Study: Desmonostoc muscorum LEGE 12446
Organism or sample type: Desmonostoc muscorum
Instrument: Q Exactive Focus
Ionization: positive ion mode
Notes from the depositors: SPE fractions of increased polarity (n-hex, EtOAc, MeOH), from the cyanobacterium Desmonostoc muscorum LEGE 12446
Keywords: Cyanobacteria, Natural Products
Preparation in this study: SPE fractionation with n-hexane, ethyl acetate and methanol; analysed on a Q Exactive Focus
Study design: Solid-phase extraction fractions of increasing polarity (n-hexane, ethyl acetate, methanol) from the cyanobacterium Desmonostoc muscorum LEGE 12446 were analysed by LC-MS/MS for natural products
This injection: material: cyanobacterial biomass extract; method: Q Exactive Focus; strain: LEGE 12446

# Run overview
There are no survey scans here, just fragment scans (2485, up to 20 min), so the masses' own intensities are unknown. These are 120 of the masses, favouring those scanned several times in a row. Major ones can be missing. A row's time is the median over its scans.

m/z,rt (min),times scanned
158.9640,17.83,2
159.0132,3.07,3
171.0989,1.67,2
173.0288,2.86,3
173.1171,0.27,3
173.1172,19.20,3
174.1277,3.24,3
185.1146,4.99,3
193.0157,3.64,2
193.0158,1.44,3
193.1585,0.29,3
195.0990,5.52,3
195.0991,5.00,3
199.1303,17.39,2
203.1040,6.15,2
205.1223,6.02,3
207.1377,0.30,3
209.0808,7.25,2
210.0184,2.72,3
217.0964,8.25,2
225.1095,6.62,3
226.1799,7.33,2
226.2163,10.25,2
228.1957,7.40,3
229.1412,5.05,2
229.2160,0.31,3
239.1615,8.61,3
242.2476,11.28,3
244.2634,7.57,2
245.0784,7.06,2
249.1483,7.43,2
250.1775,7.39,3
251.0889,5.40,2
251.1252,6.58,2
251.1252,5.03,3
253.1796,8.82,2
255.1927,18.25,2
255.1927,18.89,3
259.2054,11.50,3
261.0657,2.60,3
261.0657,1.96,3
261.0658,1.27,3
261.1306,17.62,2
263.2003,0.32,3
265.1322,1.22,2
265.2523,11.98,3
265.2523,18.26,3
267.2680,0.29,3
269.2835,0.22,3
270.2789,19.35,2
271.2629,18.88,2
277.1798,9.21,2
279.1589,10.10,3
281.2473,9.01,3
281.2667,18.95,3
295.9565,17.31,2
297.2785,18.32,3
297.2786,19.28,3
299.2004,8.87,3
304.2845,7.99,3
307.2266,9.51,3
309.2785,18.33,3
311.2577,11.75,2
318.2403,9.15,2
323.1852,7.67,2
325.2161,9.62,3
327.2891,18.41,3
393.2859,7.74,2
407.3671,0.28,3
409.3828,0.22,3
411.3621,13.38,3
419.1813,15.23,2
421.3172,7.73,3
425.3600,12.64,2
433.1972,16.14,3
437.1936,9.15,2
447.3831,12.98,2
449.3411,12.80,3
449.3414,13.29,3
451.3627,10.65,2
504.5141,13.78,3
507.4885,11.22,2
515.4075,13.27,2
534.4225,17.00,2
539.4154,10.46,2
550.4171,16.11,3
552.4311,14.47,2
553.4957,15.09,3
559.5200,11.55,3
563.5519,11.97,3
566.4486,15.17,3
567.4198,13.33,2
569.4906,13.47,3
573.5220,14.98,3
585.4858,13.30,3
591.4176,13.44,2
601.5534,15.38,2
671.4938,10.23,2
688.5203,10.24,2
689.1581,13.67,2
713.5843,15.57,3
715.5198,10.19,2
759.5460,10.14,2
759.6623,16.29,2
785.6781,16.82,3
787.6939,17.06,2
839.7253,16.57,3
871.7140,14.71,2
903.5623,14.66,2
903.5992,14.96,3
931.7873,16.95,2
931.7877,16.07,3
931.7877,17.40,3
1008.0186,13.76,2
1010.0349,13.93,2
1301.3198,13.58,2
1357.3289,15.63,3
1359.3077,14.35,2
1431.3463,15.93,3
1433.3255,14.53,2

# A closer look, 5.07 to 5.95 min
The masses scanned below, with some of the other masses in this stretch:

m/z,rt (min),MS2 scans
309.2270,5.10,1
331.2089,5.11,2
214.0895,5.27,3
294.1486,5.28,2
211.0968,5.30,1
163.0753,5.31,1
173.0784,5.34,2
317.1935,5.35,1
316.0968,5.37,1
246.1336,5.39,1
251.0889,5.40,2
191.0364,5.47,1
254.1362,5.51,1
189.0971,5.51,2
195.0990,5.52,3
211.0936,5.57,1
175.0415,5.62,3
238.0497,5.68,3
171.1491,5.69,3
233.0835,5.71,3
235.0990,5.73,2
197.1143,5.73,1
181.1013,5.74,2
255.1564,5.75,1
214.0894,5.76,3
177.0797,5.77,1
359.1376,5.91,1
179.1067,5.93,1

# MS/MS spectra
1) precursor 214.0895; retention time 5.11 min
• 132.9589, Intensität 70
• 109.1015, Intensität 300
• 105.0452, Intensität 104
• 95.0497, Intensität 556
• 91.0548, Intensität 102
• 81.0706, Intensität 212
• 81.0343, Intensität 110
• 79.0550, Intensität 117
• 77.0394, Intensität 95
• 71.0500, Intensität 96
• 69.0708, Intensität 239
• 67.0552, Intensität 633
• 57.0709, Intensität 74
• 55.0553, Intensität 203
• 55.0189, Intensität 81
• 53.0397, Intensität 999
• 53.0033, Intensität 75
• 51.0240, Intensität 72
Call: The ion is C10H16NO2S+. Confidence 0.98.
Peak assignments: 51.0240 C4H3+ loss of C6H13NO2S | 53.0033 C3HO+ loss of C7H15NOS | 53.0397 C4H5+ loss of C6H11NO2S | 55.0189 C3H3O+ loss of C7H13NOS | 55.0553 C4H7+ loss of C6H9NO2S | 57.0709 C4H9+ loss of C6H7NO2S | 67.0552 C5H7+ loss of C5H9NO2S | 69.0708 C5H9+ loss of C5H7NO2S | 71.0500 C4H7O+ loss of C6H9NOS | 77.0394 C6H5+ loss of C4H11NO2S | 79.0550 C6H7+ loss of C4H9NO2S | 81.0343 C5H5O+ loss of C5H11NOS | 81.0706 C6H9+ loss of C4H7NO2S | 91.0548 C7H7+ loss of C3H9NO2S | 95.0497 C6H7O+ loss of C4H9NOS | 109.1015 C8H13+ loss of C2H3NO2S

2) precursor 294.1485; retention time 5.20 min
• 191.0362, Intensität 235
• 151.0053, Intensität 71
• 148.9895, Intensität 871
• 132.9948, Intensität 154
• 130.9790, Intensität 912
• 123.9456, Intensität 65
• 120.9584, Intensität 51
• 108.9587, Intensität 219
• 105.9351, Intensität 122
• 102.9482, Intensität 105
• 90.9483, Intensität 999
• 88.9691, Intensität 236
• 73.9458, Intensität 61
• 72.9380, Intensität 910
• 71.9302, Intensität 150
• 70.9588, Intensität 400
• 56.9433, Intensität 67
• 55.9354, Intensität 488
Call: Likely iron adduct ion: FeC13H29NONa+. Confidence 0.71.

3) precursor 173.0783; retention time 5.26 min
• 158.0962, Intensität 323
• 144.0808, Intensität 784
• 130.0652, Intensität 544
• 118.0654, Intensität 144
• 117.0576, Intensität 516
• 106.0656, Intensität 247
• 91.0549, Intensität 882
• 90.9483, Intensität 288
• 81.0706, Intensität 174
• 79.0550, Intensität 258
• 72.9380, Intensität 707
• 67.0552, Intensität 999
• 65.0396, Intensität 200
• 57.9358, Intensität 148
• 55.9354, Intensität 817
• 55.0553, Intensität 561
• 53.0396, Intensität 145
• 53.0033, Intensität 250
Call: Best ion formula, uncertain: C6H14NaO4+. Much of the strong signal is not assigned to this ion.

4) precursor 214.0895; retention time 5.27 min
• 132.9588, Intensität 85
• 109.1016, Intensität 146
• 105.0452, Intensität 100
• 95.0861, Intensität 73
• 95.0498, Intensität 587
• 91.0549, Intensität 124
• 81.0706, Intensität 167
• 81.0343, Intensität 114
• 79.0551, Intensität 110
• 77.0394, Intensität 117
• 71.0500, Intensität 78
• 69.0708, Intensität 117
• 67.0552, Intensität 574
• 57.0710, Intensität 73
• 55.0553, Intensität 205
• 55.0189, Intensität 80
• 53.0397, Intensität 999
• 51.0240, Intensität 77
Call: The ion is C10H16NO2S+. Confidence 0.98.
Peak assignments: 51.0240 C4H3+ loss of C6H13NO2S | 53.0397 C4H5+ loss of C6H11NO2S | 55.0189 C3H3O+ loss of C7H13NOS | 55.0553 C4H7+ loss of C6H9NO2S | 57.0710 C4H9+ loss of C6H7NO2S | 67.0552 C5H7+ loss of C5H9NO2S | 69.0708 C5H9+ loss of C5H7NO2S | 71.0500 C4H7O+ loss of C6H9NOS | 77.0394 C6H5+ loss of C4H11NO2S | 79.0551 C6H7+ loss of C4H9NO2S | 81.0343 C5H5O+ loss of C5H11NOS | 81.0706 C6H9+ loss of C4H7NO2S | 91.0549 C7H7+ loss of C3H9NO2S | 95.0498 C6H7O+ loss of C4H9NOS | 95.0861 C7H11+ loss of C3H5NO2S | 109.1016 C8H13+ loss of C2H3NO2S

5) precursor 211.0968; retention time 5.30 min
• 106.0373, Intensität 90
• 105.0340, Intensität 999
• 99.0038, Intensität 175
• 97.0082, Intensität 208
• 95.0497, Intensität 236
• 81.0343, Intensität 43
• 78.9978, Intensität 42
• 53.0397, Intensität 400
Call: C11H15O4+; most likely C11H14O4 as [M+H]+. No structure assigned. Confidence 0.77. Likely class: Benzene and substituted derivatives.
Peak assignments: 53.0397 C4H5+ loss of C7H10O4 | 81.0343 C5H5O+ loss of C6H10O3 | 95.0497 C6H7O+ loss of C5H8O3 | 105.0340 C7H5O+ loss of C4H10O3
Possible structures for C11H14O4 [M+H]+ (probability): 2-(2-Hydroxyethoxy)ethyl benzoate, O=C(OCCOCCO)c1ccccc1 10% | dimethyl non-2-en-4-ynedioate, COC(=O)C=CC#CCCCC(=O)OC 3% | something else 87%

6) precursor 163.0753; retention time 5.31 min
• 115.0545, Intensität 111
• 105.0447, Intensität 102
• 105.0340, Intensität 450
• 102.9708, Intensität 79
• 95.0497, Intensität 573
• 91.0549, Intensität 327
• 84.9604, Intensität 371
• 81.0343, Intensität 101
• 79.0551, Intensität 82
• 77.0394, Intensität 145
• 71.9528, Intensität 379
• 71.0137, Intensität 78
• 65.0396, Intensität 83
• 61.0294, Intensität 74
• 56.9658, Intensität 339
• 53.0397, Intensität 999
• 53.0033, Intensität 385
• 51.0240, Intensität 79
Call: C10H11O2+; most likely C10H10O2 as [M+H]+. No structure assigned. Confidence 0.72.
Peak assignments: 51.0240 C4H3+ loss of C6H8O2 | 53.0033 C3HO+ loss of C7H10O | 53.0397 C4H5+ loss of C6H6O2 | 61.0294 C2H5O2+ loss of C8H6 | 65.0396 C5H5+ loss of C5H6O2 | 71.0137 C3H3O2+ loss of C7H8 | 77.0394 C6H5+ loss of C4H6O2 | 79.0551 C6H7+ loss of C4H4O2 | 81.0343 C5H5O+ loss of C5H6O | 91.0549 C7H7+ loss of C3H4O2 | 95.0497 C6H7O+ loss of C4H4O | 105.0340 C7H5O+ loss of C3H6O | 115.0545 C9H7+ loss of CH4O2
Possible structures for C10H10O2 [M+H]+ (probability): Allyl benzoate, C=CCOC(=O)c1ccccc1 8% | 2-(oxiran-2-yl)-1-phenylethanone, O=C(CC1CO1)c1ccccc1 6% | something else 86%

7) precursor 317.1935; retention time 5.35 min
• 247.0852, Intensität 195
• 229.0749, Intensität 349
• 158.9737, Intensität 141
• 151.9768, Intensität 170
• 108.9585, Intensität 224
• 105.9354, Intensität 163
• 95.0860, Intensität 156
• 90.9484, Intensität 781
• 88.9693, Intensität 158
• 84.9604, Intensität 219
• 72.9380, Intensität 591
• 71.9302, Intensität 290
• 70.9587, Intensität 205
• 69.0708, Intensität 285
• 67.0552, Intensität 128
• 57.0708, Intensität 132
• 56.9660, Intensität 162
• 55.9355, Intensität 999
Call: Fragments with one fitting formula: 95.0860 C7H11+, 69.0708 C5H9+.

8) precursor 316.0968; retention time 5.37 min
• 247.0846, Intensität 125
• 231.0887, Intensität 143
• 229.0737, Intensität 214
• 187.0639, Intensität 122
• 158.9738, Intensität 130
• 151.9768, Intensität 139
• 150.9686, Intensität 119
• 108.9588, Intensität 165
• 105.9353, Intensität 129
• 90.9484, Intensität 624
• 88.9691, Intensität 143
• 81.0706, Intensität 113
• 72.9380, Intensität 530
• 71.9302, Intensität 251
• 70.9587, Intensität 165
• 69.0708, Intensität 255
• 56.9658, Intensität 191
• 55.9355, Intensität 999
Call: Fragments with one fitting formula: 81.0706 C6H9+, 69.0708 C5H9+.

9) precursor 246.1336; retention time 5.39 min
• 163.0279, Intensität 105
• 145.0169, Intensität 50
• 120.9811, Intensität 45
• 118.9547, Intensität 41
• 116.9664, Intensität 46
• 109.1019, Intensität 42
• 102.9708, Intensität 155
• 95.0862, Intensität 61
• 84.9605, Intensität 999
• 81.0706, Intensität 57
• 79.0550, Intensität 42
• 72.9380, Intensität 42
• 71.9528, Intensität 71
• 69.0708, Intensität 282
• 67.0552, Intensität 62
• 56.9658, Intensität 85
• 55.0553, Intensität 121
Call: Best ion formula, uncertain: C11H20NO5+. Much of the strong signal is not assigned to this ion.

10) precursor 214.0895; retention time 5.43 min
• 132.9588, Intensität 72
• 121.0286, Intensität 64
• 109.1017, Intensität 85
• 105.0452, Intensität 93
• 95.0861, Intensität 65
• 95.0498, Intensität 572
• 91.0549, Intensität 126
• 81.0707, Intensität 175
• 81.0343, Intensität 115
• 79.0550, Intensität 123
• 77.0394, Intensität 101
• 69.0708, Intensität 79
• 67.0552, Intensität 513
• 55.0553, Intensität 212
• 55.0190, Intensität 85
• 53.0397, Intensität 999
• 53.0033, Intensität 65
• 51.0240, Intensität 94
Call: The ion is C10H16NO2S+. Confidence 0.98.
Peak assignments: 51.0240 C4H3+ loss of C6H13NO2S | 53.0033 C3HO+ loss of C7H15NOS | 53.0397 C4H5+ loss of C6H11NO2S | 55.0190 C3H3O+ loss of C7H13NOS | 55.0553 C4H7+ loss of C6H9NO2S | 67.0552 C5H7+ loss of C5H9NO2S | 69.0708 C5H9+ loss of C5H7NO2S | 77.0394 C6H5+ loss of C4H11NO2S | 79.0550 C6H7+ loss of C4H9NO2S | 81.0343 C5H5O+ loss of C5H11NOS | 81.0707 C6H9+ loss of C4H7NO2S | 91.0549 C7H7+ loss of C3H9NO2S | 95.0498 C6H7O+ loss of C4H9NOS | 95.0861 C7H11+ loss of C3H5NO2S | 109.1017 C8H13+ loss of C2H3NO2S | 121.0286 C7H5O2+

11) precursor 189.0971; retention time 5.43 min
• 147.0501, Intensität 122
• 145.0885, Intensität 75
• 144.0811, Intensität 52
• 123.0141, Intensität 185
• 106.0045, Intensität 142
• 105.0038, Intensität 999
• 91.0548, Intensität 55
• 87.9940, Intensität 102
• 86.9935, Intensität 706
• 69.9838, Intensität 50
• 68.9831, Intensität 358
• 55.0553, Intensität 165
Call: Losses from the precursor: C3H6 to 147.0501.

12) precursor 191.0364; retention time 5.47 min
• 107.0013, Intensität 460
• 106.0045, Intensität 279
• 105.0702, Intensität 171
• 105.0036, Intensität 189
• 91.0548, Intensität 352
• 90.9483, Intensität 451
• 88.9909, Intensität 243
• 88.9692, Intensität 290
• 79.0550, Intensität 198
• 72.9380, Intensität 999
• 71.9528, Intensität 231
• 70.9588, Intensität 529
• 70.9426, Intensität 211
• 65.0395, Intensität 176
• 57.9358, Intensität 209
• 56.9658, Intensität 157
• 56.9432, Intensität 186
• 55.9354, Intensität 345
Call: Likely iron adduct ion: FeC6H15O3+. Confidence 0.94.

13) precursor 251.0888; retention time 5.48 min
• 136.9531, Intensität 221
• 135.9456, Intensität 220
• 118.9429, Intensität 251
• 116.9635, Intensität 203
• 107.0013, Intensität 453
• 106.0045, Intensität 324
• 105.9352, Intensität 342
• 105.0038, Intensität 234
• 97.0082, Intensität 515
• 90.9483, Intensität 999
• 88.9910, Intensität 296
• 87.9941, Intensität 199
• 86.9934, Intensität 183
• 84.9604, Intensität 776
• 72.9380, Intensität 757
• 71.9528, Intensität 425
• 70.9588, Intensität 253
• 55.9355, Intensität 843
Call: Best ion formula, uncertain: C11H16NaO5+. Another ion of the same compound would help confirm this. Much of the strong signal is not assigned to this ion.

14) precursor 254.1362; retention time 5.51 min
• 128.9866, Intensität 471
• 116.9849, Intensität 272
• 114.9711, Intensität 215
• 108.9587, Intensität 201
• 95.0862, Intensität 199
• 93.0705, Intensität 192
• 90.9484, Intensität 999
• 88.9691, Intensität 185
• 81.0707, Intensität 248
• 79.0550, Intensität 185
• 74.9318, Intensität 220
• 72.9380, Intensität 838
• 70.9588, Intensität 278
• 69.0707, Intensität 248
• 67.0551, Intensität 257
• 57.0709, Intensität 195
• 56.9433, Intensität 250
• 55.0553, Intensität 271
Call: Fragments with one fitting formula: 95.0862 C7H11+, 81.0707 C6H9+, 69.0707 C5H9+, 67.0551 C5H7+.

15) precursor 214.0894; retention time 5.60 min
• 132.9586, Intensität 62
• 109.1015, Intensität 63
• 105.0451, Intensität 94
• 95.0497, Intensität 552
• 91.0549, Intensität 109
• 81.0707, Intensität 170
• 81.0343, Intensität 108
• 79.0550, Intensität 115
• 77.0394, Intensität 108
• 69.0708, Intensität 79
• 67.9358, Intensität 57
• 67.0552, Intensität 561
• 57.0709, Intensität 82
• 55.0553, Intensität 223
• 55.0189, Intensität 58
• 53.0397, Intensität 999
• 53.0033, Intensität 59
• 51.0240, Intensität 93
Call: The ion is C10H16NO2S+. Confidence 0.98.
Peak assignments: 51.0240 C4H3+ loss of C6H13NO2S | 53.0033 C3HO+ loss of C7H15NOS | 53.0397 C4H5+ loss of C6H11NO2S | 55.0189 C3H3O+ loss of C7H13NOS | 55.0553 C4H7+ loss of C6H9NO2S | 57.0709 C4H9+ loss of C6H7NO2S | 67.0552 C5H7+ loss of C5H9NO2S | 69.0708 C5H9+ loss of C5H7NO2S | 77.0394 C6H5+ loss of C4H11NO2S | 79.0550 C6H7+ loss of C4H9NO2S | 81.0343 C5H5O+ loss of C5H11NOS | 81.0707 C6H9+ loss of C4H7NO2S | 91.0549 C7H7+ loss of C3H9NO2S | 95.0497 C6H7O+ loss of C4H9NOS | 109.1015 C8H13+ loss of C2H3NO2S

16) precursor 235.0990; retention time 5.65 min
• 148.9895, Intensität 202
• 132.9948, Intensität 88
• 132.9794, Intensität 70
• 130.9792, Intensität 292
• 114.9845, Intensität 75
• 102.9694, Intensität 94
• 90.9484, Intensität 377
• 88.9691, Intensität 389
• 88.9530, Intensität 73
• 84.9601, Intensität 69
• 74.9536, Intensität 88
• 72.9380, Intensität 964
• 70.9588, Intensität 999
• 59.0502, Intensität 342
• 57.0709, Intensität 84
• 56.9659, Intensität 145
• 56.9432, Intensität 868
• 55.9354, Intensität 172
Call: Likely iron adduct ion: FeC9H23O3+. Confidence 0.78.

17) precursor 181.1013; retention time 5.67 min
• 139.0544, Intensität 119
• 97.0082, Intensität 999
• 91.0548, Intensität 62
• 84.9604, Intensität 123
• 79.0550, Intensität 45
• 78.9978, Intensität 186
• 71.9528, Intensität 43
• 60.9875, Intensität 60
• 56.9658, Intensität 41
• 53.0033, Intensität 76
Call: Likely calcium adduct ion: CaC8H17N2+. Confidence 0.50.

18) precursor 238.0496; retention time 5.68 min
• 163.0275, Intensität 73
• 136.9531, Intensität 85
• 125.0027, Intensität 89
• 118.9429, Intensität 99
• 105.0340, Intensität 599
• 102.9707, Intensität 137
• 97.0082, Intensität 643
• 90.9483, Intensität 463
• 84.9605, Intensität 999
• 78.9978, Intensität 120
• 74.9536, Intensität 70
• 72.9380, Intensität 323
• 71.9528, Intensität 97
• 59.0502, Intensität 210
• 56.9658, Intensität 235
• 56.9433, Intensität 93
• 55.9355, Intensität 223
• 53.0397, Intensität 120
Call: Reads as inorganic or metal-containing ion. Confidence 0.80.

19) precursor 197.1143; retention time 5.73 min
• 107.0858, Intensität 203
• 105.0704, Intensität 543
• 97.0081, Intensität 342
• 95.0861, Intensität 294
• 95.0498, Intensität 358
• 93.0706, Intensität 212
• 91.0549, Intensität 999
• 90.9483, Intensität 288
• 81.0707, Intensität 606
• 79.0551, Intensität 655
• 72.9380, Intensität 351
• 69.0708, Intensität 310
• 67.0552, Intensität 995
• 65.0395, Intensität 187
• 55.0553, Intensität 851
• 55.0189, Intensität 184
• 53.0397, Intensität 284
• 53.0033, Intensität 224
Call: Fragments with one fitting formula: 69.0708 C5H9+.

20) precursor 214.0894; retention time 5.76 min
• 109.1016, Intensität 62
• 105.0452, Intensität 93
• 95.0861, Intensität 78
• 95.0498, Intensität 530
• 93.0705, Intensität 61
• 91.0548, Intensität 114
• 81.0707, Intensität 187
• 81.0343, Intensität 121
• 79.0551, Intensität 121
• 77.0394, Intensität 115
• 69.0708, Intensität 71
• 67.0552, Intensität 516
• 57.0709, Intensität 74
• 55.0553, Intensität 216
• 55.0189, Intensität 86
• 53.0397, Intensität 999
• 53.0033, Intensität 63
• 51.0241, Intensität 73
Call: The ion is C10H16NO2S+. Confidence 0.98.
Peak assignments: 51.0241 C4H3+ loss of C6H13NO2S | 53.0033 C3HO+ loss of C7H15NOS | 53.0397 C4H5+ loss of C6H11NO2S | 55.0189 C3H3O+ loss of C7H13NOS | 55.0553 C4H7+ loss of C6H9NO2S | 57.0709 C4H9+ loss of C6H7NO2S | 67.0552 C5H7+ loss of C5H9NO2S | 69.0708 C5H9+ loss of C5H7NO2S | 77.0394 C6H5+ loss of C4H11NO2S | 79.0551 C6H7+ loss of C4H9NO2S | 81.0343 C5H5O+ loss of C5H11NOS | 81.0707 C6H9+ loss of C4H7NO2S | 91.0548 C7H7+ loss of C3H9NO2S | 93.0705 C7H9+ loss of C3H7NO2S | 95.0498 C6H7O+ loss of C4H9NOS | 95.0861 C7H11+ loss of C3H5NO2S | 109.1016 C8H13+ loss of C2H3NO2S

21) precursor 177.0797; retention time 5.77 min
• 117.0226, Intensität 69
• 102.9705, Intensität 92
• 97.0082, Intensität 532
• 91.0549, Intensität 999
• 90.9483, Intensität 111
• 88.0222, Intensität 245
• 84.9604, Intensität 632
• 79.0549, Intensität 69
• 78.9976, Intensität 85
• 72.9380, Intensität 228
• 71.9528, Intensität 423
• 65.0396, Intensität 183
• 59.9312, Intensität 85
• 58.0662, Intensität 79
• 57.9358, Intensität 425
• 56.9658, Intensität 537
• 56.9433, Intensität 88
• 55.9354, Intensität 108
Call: Not annotated.

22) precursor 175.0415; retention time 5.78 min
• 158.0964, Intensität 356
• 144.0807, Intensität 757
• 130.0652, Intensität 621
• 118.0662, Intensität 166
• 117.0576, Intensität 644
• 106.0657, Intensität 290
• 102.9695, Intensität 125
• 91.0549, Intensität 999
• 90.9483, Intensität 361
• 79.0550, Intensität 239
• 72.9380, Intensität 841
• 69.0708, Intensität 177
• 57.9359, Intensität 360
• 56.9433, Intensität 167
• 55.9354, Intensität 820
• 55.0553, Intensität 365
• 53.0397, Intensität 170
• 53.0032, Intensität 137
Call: Fragments with one fitting formula: 79.0550 C6H7+, 69.0708 C5H9+.

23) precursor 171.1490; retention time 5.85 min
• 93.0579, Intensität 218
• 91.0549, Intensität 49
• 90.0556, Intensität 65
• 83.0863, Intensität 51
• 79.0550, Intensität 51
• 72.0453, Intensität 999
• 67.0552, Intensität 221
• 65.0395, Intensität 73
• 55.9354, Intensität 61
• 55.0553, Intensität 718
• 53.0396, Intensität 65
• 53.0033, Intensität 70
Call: C9H19N2O+; most likely C9H18N2O as [M+H]+. No structure assigned. Confidence 0.92.
Peak assignments: 53.0033 C3HO+ | 53.0396 C4H5+ loss of C5H14N2O | 55.0553 C4H7+ loss of C5H12N2O | 65.0395 C5H5+ | 67.0552 C5H7+ loss of C4H12N2O | 72.0453 C3H6NO+ loss of C6H13N | 79.0550 C6H7+ | 83.0863 C6H11+ loss of C3H8N2O | 91.0549 C7H7+ | 93.0579 C6H7N+•
Possible structures for C9H18N2O [M+H]+ (probability): 3-Cyclohexyl-1,1-dimethylurea, CN(C)C(=O)NC1CCCCC1 39% | something else 61%

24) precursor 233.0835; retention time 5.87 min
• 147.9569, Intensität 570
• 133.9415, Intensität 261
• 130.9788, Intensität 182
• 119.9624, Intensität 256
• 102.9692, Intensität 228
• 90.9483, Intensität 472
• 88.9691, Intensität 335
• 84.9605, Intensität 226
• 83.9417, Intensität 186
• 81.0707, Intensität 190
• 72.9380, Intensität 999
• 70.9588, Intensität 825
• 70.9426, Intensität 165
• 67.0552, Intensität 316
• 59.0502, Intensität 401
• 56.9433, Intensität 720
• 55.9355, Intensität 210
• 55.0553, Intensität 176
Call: Likely iron adduct ion: FeC9H21O3+. Confidence 0.85.

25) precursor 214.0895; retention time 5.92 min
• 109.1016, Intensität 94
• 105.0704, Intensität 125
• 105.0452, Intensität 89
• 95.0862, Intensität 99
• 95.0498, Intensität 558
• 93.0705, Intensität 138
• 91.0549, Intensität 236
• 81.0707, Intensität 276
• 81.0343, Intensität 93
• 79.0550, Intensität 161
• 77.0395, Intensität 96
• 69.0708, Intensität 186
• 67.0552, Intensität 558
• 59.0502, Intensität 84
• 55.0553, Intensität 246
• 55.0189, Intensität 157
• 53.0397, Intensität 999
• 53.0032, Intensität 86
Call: The ion is C10H16NO2S+. Confidence 0.98.
Peak assignments: 53.0032 C3HO+ loss of C7H15NOS | 53.0397 C4H5+ loss of C6H11NO2S | 55.0189 C3H3O+ loss of C7H13NOS | 55.0553 C4H7+ loss of C6H9NO2S | 59.0502 C3H7O+ loss of C7H9NOS | 67.0552 C5H7+ loss of C5H9NO2S | 69.0708 C5H9+ loss of C5H7NO2S | 77.0395 C6H5+ loss of C4H11NO2S | 79.0550 C6H7+ loss of C4H9NO2S | 81.0343 C5H5O+ loss of C5H11NOS | 81.0707 C6H9+ loss of C4H7NO2S | 91.0549 C7H7+ loss of C3H9NO2S | 93.0705 C7H9+ loss of C3H7NO2S | 95.0498 C6H7O+ loss of C4H9NOS | 95.0862 C7H11+ loss of C3H5NO2S | 105.0704 C8H9+ loss of C2H7NO2S | 109.1016 C8H13+ loss of C2H3NO2S

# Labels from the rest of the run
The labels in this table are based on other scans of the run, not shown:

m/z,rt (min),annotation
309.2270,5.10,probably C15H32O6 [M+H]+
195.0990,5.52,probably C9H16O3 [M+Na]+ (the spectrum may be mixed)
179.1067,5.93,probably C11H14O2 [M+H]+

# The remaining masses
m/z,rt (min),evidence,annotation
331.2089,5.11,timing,probably [M+Na]+ of the molecule that gives 309.2270 (C15H32O6)
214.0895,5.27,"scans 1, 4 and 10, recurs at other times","C10H16NO2S+ (perhaps background, or a peak's tail)"
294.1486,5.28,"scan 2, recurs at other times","probably an iron adduct ion (perhaps background, or a peak's tail)"
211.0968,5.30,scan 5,probably C11H14O4 [M+H]+
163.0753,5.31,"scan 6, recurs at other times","probably C10H10O2 [M+H]+ (perhaps background, or a peak's tail)"
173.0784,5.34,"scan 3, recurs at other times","tentatively C6H14NaO4+ (the spectrum may be mixed) (perhaps background, or a peak's tail)"
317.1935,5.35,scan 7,unlabelled
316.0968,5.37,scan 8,unlabelled
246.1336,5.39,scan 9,tentatively C11H20NO5+ (the spectrum may be mixed)
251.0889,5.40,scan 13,tentatively C11H16NaO5+ (the spectrum may be mixed)
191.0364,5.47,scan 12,probably an iron adduct ion
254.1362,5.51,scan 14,unlabelled
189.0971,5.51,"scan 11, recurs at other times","unlabelled (perhaps background, or a peak's tail)"
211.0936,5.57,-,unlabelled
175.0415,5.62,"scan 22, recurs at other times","unlabelled (perhaps background, or a peak's tail)"
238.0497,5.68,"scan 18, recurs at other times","probably an inorganic or metal-containing ion (perhaps background, or a peak's tail)"
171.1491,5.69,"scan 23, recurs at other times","probably C9H18N2O [M+H]+ (perhaps background, or a peak's tail)"
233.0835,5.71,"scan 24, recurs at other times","probably an iron adduct ion (perhaps background, or a peak's tail)"
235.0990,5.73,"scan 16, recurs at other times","probably an iron adduct ion (perhaps background, or a peak's tail)"
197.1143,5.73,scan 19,unlabelled
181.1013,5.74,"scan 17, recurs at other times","probably a calcium adduct ion (perhaps background, or a peak's tail)"
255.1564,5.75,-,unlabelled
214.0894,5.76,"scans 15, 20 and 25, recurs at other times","C10H16NO2S+ (perhaps background, or a peak's tail)"
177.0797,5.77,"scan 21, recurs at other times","unlabelled (perhaps background, or a peak's tail)"
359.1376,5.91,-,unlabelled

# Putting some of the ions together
- At 5.10 min, 2 masses probably come from one molecule, C15H32O6: 309.2270 [M+H]+ and 331.2089 [M+Na]+.